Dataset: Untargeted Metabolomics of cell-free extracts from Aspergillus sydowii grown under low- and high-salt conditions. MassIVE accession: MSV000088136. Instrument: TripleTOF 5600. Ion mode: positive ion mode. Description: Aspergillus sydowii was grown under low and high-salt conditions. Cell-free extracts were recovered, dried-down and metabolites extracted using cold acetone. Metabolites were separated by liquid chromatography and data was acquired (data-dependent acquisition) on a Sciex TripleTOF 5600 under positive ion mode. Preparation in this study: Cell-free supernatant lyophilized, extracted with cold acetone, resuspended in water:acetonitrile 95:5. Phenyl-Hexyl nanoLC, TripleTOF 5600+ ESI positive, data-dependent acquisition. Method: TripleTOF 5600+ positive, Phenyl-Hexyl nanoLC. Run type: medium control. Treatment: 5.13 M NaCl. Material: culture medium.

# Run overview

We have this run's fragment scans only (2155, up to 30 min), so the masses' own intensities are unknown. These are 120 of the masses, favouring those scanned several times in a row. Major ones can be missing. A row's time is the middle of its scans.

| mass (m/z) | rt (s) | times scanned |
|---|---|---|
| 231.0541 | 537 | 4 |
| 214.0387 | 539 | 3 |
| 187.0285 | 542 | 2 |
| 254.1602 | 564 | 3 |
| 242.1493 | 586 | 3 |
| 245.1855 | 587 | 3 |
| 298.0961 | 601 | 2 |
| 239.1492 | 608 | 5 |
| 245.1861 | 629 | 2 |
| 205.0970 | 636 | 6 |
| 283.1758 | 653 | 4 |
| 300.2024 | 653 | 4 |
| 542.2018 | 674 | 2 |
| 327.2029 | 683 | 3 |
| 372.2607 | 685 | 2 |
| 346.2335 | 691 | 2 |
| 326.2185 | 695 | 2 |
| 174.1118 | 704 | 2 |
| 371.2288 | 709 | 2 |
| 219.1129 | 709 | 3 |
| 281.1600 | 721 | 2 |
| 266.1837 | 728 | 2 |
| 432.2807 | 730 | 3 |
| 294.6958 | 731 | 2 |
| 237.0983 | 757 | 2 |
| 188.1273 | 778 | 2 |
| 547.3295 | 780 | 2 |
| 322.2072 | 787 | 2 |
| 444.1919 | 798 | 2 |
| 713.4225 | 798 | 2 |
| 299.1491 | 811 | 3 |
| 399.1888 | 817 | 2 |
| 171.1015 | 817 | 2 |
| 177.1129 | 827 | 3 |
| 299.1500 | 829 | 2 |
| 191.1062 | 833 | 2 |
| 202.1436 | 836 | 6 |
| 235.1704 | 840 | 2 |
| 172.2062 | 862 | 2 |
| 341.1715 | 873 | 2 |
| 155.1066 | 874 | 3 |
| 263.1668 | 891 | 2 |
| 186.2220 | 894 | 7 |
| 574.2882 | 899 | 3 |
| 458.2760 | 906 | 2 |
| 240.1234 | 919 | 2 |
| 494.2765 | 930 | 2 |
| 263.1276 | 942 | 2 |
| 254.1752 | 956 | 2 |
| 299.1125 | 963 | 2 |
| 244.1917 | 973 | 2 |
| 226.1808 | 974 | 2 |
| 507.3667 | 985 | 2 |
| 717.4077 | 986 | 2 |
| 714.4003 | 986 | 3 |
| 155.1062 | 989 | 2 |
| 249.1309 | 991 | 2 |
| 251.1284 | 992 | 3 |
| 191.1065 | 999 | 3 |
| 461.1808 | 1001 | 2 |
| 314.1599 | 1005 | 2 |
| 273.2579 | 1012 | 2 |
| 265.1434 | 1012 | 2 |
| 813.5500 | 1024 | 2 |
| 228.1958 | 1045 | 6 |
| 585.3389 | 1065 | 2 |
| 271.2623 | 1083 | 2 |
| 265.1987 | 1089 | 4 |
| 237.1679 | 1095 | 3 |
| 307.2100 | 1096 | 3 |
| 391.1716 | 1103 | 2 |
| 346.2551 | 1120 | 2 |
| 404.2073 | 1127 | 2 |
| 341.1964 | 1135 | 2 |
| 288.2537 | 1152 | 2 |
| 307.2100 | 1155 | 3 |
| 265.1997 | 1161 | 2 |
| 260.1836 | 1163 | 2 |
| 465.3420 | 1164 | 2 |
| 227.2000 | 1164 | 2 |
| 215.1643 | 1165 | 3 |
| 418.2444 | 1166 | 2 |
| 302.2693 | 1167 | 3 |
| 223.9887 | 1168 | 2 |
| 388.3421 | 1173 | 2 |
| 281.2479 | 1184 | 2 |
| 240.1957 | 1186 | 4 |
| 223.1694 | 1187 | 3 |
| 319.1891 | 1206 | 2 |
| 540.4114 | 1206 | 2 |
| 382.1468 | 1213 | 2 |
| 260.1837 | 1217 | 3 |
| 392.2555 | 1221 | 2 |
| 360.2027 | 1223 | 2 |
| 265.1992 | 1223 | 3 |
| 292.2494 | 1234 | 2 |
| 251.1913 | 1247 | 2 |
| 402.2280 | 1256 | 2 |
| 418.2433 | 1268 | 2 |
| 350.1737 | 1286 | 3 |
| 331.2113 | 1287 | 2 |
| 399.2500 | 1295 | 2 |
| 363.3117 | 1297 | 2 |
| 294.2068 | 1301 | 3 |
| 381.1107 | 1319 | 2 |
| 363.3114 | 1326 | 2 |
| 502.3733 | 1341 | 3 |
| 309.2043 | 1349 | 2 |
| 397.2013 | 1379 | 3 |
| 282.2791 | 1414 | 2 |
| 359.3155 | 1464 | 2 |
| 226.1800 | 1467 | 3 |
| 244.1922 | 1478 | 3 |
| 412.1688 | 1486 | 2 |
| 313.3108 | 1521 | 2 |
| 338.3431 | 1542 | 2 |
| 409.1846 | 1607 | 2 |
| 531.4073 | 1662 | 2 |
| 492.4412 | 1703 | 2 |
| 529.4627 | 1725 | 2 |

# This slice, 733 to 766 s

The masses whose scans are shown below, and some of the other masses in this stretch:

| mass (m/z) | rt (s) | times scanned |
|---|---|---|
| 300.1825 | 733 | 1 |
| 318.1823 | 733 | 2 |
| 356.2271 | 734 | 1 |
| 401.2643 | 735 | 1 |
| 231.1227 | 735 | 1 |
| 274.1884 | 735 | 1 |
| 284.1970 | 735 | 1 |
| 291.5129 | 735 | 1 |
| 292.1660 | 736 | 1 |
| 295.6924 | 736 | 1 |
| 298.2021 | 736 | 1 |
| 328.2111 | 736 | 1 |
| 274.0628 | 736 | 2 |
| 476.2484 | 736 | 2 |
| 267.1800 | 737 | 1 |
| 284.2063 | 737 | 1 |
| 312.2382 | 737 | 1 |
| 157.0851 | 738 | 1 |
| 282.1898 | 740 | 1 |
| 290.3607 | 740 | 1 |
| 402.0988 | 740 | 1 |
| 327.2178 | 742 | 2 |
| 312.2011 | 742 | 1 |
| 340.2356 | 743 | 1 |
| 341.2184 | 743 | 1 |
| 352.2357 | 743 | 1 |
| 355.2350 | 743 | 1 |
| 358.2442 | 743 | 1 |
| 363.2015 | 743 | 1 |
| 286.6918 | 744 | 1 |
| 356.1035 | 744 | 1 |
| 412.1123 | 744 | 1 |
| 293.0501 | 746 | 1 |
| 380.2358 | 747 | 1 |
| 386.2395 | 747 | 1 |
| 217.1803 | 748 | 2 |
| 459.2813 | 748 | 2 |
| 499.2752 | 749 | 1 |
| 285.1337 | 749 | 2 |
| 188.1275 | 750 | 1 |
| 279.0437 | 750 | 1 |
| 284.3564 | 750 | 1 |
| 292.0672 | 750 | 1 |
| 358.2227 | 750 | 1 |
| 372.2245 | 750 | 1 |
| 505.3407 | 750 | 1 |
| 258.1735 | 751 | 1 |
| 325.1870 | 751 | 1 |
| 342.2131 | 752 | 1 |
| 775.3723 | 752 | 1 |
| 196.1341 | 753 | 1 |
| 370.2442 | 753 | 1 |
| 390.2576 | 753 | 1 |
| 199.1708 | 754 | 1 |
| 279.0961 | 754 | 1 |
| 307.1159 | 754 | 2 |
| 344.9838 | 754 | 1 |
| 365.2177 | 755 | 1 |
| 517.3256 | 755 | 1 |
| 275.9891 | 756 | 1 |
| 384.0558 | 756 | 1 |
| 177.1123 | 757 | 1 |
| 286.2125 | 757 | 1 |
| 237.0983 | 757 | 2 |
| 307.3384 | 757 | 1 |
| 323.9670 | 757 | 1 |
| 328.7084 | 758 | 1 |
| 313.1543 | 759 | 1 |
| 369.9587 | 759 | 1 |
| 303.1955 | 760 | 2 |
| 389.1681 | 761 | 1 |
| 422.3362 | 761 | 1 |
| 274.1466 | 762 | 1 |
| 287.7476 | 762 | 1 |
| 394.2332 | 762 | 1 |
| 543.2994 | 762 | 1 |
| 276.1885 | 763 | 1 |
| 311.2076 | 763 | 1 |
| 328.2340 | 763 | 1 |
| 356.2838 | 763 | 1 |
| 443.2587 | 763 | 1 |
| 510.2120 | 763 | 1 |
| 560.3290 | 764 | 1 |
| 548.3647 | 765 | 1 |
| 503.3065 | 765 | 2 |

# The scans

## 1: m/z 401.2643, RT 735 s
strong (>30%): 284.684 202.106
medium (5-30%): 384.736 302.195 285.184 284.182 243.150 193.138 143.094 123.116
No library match. No confident formula.

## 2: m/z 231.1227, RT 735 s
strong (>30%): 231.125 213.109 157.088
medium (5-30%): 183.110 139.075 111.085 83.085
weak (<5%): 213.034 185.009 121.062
Ion formula probably C11H19O5+. Another ion of the same compound would help confirm this.

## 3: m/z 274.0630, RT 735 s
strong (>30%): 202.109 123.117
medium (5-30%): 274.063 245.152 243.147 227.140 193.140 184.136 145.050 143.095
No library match. No confident formula.

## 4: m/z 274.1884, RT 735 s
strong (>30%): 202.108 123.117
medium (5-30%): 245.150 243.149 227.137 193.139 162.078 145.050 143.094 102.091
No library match. No confident formula. Small ions: 123.117 C9H15+.

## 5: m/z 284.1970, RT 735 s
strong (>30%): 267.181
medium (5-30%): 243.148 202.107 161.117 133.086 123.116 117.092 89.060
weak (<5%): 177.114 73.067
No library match. No confident formula. Small ions: 117.092 C6H13O2+, 89.060 C4H9O2+.

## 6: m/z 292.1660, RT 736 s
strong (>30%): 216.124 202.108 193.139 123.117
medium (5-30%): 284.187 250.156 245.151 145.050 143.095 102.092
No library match. No confident formula. Losses from the precursor: C2H2O to 250.156. Small ions: 123.117 C9H15+, 102.092 C5H12NO+.

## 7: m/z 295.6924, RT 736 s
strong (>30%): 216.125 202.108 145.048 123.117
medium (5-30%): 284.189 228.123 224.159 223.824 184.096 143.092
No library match. No confident formula.

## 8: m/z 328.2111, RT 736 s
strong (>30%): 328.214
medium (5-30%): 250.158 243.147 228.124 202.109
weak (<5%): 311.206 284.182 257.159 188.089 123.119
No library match. Ranked ion formulas (unconfirmed): C17H30NO5+ 0.39. Small ions: 123.119 C9H15+.

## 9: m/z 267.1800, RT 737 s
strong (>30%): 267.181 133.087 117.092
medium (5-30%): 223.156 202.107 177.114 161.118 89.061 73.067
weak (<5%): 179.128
Ion C12H27O6+, likely [M+H]+ of C12H26O6; structure open. Likely class: Organooxygen compounds.
Annotated peaks: 117.092 = C6H13O2+ (C6H14O4 lost); 133.087 = C6H13O3+ (C6H14O3 lost); 161.118 = C8H17O3+ (C4H10O3 lost); 177.114 = C8H17O4+ (C4H10O2 lost); 179.128 = C8H19O4+ (C4H8O2 lost); 223.156 = C10H23O5+ (C2H4O lost); 267.181 = C12H27O6+ (precursor)
Possible structures for C12H26O6 [M+H]+ (probability): 3,6,9,12,15-Pentaoxaheptadecan-1-ol, CCOCCOCCOCCOCCOCCO (0.35); something else (0.65)

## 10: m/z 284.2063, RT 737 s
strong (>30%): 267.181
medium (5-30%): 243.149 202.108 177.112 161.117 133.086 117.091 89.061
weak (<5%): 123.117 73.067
Appears at about the same time as scan 9, and the two masses fit one molecule, C12H26O6, as [M+H]+ there and [M+NH4]+ here. So this ion is probably C12H30NO6+.
Annotated peaks: 89.061 = C4H9O2+; 117.091 = C6H13O2+; 133.086 = C6H13O3+; 267.181 = C12H27O6+ (NH3 lost)
Possible structures for C12H26O6 [M+NH4]+ (probability): 3,6,9,12,15-Pentaoxaheptadecan-1-ol, CCOCCOCCOCCOCCOCCO (0.40); something else (0.60)

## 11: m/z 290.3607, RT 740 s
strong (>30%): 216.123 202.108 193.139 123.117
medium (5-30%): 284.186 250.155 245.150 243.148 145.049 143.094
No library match. No confident formula.

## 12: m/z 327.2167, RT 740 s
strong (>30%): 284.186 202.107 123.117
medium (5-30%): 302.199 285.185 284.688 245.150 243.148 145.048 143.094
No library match. No confident formula. Small ions: 123.117 C9H15+.

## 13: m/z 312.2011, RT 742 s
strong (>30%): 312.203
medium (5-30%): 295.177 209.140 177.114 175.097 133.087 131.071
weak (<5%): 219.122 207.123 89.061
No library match. Ranked ion formulas (unconfirmed): C13H30NO7+ 0.71. If right, neutral C13H26O7, [M+NH4]+. Under C13H30NO7+: peaks explained: 295.177 C13H27O7+, 219.122 C10H19O5+, 209.140 C9H21O5+, 207.123 C9H19O5+, 133.087 C6H13O3+, 131.071 C6H11O3+, 89.061 C4H9O2+. Losses from the precursor: NH3 to 295.177.

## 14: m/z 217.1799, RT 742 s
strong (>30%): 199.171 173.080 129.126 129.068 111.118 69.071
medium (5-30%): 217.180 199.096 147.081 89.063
Ion C12H25O3+, likely [M+H]+ of C12H24O3; structure open.

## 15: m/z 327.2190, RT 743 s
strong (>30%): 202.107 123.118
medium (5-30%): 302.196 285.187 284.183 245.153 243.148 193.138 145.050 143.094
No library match. No confident formula. Small ions: 123.118 C9H15+.

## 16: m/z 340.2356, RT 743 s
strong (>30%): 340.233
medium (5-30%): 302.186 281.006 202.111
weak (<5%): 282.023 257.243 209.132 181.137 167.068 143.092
Ion formula probably C15H34NO7+. Another ion of the same compound would help confirm this.

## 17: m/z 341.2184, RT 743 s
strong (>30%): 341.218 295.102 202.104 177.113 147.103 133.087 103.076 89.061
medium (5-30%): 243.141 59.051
Ion C15H33O8+, likely [M+H]+ of C15H32O8; structure open. Likely class: Organooxygen compounds.
Annotated peaks: 103.076 = C5H11O2+; 133.087 = C6H13O3+; 147.103 = C7H15O3+ (C8H18O5 lost); 177.113 = C8H17O4+ (C7H16O4 lost); 341.218 = C15H33O8+ (precursor)
Possible structures for C15H32O8 [M+H]+ (probability): COCCOCCOCCOCCOCCOCCOCCO (0.38); COCCOCC(COC)OCCOCC(COC)OCCO (0.04); COCCOCCOCCOCOCCOCCOCCOC (0.03); something else (0.55)

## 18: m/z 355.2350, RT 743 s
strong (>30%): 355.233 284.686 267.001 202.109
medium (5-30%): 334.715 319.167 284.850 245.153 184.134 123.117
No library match. No confident formula. Small ions: 123.117 C9H15+.

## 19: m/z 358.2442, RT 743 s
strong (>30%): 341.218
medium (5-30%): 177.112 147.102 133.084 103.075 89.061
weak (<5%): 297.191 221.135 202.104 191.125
Comes out with scan 17, and the two masses fit one molecule, C15H32O8, as [M+H]+ there and [M+NH4]+ here. So this ion is probably C15H36NO8+.
Annotated peaks: 89.061 = C4H9O2+; 103.075 = C5H11O2+; 147.102 = C7H15O3+; 177.112 = C8H17O4+; 297.191 = C13H29O7+ (C2H7NO lost); 341.218 = C15H33O8+ (NH3 lost)
Possible structures for C15H32O8 [M+NH4]+ (probability): COCCOCCOCCOCCOCCOCCOCCO (0.45); OCCCOCCOCCOCCOCCOCCOCCO (0.25); CC(O)COCCOCCOCCOCCOCCOCCO (0.03); something else (0.27)

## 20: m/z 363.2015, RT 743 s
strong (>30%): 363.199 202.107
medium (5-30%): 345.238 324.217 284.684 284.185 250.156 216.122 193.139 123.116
Comes out with scan 17, and together they fit one molecule, C15H32O8, as [M+H]+ there and [M+Na]+ here. The ion is then C15H32NaO8+.

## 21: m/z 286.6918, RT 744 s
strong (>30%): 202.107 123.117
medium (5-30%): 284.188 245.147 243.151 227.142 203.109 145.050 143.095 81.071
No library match. No confident formula. Small ions: 81.071 C6H9+.

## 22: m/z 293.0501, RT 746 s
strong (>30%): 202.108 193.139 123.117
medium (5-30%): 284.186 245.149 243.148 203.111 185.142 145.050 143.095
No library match. No confident formula.

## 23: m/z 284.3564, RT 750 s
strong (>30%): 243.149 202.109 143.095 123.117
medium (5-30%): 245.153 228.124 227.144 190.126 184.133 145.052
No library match. No confident formula.

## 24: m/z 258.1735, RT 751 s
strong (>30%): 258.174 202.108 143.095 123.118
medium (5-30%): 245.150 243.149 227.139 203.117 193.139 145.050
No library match. No confident formula. Small ions: 123.118 C9H15+.

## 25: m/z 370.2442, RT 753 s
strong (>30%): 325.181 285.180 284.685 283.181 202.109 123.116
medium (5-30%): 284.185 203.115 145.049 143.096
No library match. No confident formula.

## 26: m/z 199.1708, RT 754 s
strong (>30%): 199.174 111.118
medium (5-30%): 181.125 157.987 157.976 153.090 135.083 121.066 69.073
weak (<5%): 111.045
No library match. Ranked ion formulas (unconfirmed): C12H23O2+ 0.28. Small ions: 111.118 C8H15+.

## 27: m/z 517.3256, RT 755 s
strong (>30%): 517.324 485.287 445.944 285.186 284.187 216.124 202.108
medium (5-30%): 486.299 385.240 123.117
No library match. No confident formula. Small ions: 123.117 C9H15+.

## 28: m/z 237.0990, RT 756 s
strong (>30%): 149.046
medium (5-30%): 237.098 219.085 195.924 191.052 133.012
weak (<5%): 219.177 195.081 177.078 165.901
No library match. Ranked ion formulas (unconfirmed): C10H13N4O3+ 0.14.

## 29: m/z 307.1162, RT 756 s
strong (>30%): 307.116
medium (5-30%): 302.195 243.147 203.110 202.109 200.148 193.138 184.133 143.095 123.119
Composition C14H20NaO6+; not identified further. Another ion of the same compound would help confirm this.

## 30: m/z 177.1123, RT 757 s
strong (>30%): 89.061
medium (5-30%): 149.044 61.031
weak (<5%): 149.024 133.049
Composition C8H17O4+; not identified further.
Annotated peaks: 89.061 = C4H9O2+ (C4H8O2 lost); 133.049 = C5H9O4+ (C3H8 lost)

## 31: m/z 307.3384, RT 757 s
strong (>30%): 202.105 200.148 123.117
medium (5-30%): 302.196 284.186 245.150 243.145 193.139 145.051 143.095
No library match. No confident formula. Small ions: 123.117 C9H15+.

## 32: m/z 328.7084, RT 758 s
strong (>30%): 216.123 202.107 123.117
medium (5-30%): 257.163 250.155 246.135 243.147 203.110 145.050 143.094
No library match. No confident formula. Small ions: 123.117 C9H15+.

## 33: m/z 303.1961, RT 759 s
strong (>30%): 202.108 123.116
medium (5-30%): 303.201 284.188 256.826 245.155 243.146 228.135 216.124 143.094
Ion formula probably C19H27O3+. The call may need more than this one scan. Much of the strong signal is not assigned to this ion.

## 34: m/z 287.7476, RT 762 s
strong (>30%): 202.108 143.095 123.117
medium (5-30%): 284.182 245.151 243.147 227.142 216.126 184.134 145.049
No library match. No confident formula.

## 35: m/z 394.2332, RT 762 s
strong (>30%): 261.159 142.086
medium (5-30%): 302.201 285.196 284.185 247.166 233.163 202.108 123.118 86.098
Ion formula probably C20H32N3O5+.
Annotated peaks: 123.118 = C9H15+; 142.086 = C7H12NO2+; 202.108 = C9H16NO4+ (C11H16N2O lost); 247.166 = C11H23N2O4+ (C9H9NO lost); 284.185 = C15H26NO4+ (C5H6N2O lost); 285.196 = C18H25N2O+ (C2H7NO4 lost)

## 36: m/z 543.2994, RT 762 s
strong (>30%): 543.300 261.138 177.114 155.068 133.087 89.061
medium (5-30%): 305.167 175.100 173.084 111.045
Ion formula probably C24H47O13+. A better scan would help confirm this.

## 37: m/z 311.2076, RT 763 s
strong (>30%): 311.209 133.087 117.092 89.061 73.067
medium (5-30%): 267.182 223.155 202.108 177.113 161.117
Tentatively CCOCCOCCOCCOCCOCCOCCO (C14H30O7, [M+H]+).
Annotated peaks: 117.092 = C6H13O2+ (C8H18O5 lost); 133.087 = C6H13O3+ (C8H18O4 lost); 161.117 = C8H17O3+ (C6H14O4 lost); 177.113 = C8H17O4+ (C6H14O3 lost); 223.155 = C10H23O5+ (C4H8O2 lost); 267.182 = C12H27O6+ (C2H4O lost); 311.209 = C14H31O7+ (precursor)
Possible structures for C14H30O7 [M+H]+ (probability): CCOCCOCCOCCOCCOCCOCCO (0.63); something else (0.37)

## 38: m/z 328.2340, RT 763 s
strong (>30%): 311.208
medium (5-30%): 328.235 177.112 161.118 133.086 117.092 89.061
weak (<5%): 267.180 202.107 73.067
Comes out with scan 37, and together they fit one molecule, C14H30O7, as [M+H]+ there and [M+NH4]+ here. That would make the ion C14H34NO7+.
Annotated peaks: 89.061 = C4H9O2+; 117.092 = C6H13O2+; 133.086 = C6H13O3+; 161.118 = C8H17O3+; 177.112 = C8H17O4+; 267.180 = C12H27O6+ (C2H7NO lost); 311.208 = C14H31O7+ (NH3 lost); 328.235 = C14H34NO7+ (precursor)
Possible structures for C14H30O7 [M+NH4]+ (probability): CCOCCOCCOCCOCCOCCOCCO (0.45); something else (0.55)

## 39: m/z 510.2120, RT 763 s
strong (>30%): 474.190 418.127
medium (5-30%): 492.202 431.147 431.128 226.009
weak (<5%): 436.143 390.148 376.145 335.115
Ion formula probably C28H32NO8+.
Annotated peaks: 474.190 = C28H28NO6+ (2 H2O lost); 492.202 = C28H30NO7+ (H2O lost)

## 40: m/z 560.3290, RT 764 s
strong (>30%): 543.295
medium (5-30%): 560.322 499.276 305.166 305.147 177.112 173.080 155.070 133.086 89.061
Ion formula probably C24H50NO13+. Another ion of the same compound would help confirm this.

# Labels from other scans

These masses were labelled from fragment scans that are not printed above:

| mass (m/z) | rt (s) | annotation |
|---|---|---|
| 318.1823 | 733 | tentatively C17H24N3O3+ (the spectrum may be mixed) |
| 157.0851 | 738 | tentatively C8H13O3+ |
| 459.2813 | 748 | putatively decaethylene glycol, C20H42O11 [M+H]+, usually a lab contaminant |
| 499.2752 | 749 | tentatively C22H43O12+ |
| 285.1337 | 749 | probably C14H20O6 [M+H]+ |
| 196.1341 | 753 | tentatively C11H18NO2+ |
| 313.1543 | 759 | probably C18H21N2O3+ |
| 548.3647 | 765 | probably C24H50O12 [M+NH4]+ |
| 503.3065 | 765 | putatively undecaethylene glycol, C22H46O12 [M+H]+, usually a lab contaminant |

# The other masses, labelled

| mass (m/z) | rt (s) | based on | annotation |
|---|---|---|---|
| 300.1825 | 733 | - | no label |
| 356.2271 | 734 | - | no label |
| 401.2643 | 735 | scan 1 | no label |
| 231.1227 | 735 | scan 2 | tentatively C11H19O5+ |
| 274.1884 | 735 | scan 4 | no label |
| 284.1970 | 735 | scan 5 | no label |
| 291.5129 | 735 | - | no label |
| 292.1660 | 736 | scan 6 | no label |
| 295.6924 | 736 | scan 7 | no label |
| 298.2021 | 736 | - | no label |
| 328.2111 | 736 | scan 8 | no label |
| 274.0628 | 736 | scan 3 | no label |
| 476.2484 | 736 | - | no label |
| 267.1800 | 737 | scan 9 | probably C12H26O6 [M+H]+ |
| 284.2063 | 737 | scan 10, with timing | probably [M+NH4]+ of the molecule that gives 267.1800 (C12H26O6) |
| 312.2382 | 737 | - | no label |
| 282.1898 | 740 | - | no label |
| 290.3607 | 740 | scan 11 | no label |
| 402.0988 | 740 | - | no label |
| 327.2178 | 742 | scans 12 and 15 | no label |
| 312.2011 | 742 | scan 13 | no label |
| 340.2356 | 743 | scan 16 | tentatively C15H34NO7+ |
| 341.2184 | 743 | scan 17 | probably C15H32O8 [M+H]+ |
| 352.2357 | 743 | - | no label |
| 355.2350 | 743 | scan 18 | no label |
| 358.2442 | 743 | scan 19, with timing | probably [M+NH4]+ of the molecule that gives 341.2184 (C15H32O8) |
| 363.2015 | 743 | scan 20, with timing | probably [M+Na]+ of the molecule that gives 341.2184 (C15H32O8) |
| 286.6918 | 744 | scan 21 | no label |
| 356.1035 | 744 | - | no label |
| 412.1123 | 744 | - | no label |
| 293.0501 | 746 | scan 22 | no label |
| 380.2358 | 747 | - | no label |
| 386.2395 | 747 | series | probably an ethoxylated polymer, in a series with steps of C2H4O |
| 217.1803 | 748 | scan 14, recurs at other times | probably C12H24O3 [M+H]+ (perhaps background, or a peak's tail) |
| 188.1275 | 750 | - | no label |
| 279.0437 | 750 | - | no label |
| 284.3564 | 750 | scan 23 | no label |
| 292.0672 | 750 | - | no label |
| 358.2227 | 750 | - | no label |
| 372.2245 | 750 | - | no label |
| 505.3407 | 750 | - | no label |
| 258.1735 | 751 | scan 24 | no label |
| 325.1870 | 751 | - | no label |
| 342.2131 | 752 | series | probably an ethoxylated polymer, in a series with steps of C2H4O |
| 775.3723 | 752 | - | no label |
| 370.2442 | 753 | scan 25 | no label |
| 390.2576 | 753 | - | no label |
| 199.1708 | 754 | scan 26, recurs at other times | no label (perhaps background, or a peak's tail) |
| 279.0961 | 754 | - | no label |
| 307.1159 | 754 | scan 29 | probably C14H20NaO6+ |
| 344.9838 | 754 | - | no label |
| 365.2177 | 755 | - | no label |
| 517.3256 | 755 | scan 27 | no label |
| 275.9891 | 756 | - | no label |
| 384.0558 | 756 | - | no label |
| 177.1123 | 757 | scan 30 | C8H17O4+ |
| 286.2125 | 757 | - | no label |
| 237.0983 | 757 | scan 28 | no label |
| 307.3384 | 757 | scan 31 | no label |
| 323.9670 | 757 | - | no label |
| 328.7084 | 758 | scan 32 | no label |
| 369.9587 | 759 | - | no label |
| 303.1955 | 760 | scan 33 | tentatively C19H27O3+ (the spectrum may be mixed) |
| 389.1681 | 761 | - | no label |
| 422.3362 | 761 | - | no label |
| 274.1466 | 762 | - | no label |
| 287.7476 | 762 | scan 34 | no label |
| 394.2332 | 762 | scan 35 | tentatively C20H32N3O5+ |
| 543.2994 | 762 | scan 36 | tentatively C24H47O13+ |
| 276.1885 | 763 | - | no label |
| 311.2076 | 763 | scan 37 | tentatively CCOCCOCCOCCOCCOCCOCCO, C14H30O7 [M+H]+, usually a lab contaminant |
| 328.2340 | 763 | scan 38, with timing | probably [M+NH4]+ of the molecule that gives 311.2076 (tentatively CCOCCOCCOCCOCCOCCOCCO), usually a lab contaminant |
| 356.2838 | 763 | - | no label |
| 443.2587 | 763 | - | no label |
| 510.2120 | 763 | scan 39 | tentatively C28H32NO8+ |
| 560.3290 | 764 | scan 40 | tentatively C24H50NO13+ |

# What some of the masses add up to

- At 737 s, 2 masses probably come from one molecule, C12H26O6: 267.1800 [M+H]+ and 284.2063 [M+NH4]+.
- At 743 s, 3 masses probably come from one molecule, C15H32O8: 341.2184 [M+H]+, 363.2015 [M+Na]+ and 358.2442 [M+NH4]+.
- At 763 s, 2 masses probably come from one molecule, tentatively CCOCCOCCOCCOCCOCCOCCO (C14H30O7), usually a lab contaminant: 311.2076 [M+H]+ and 328.2340 [M+NH4]+.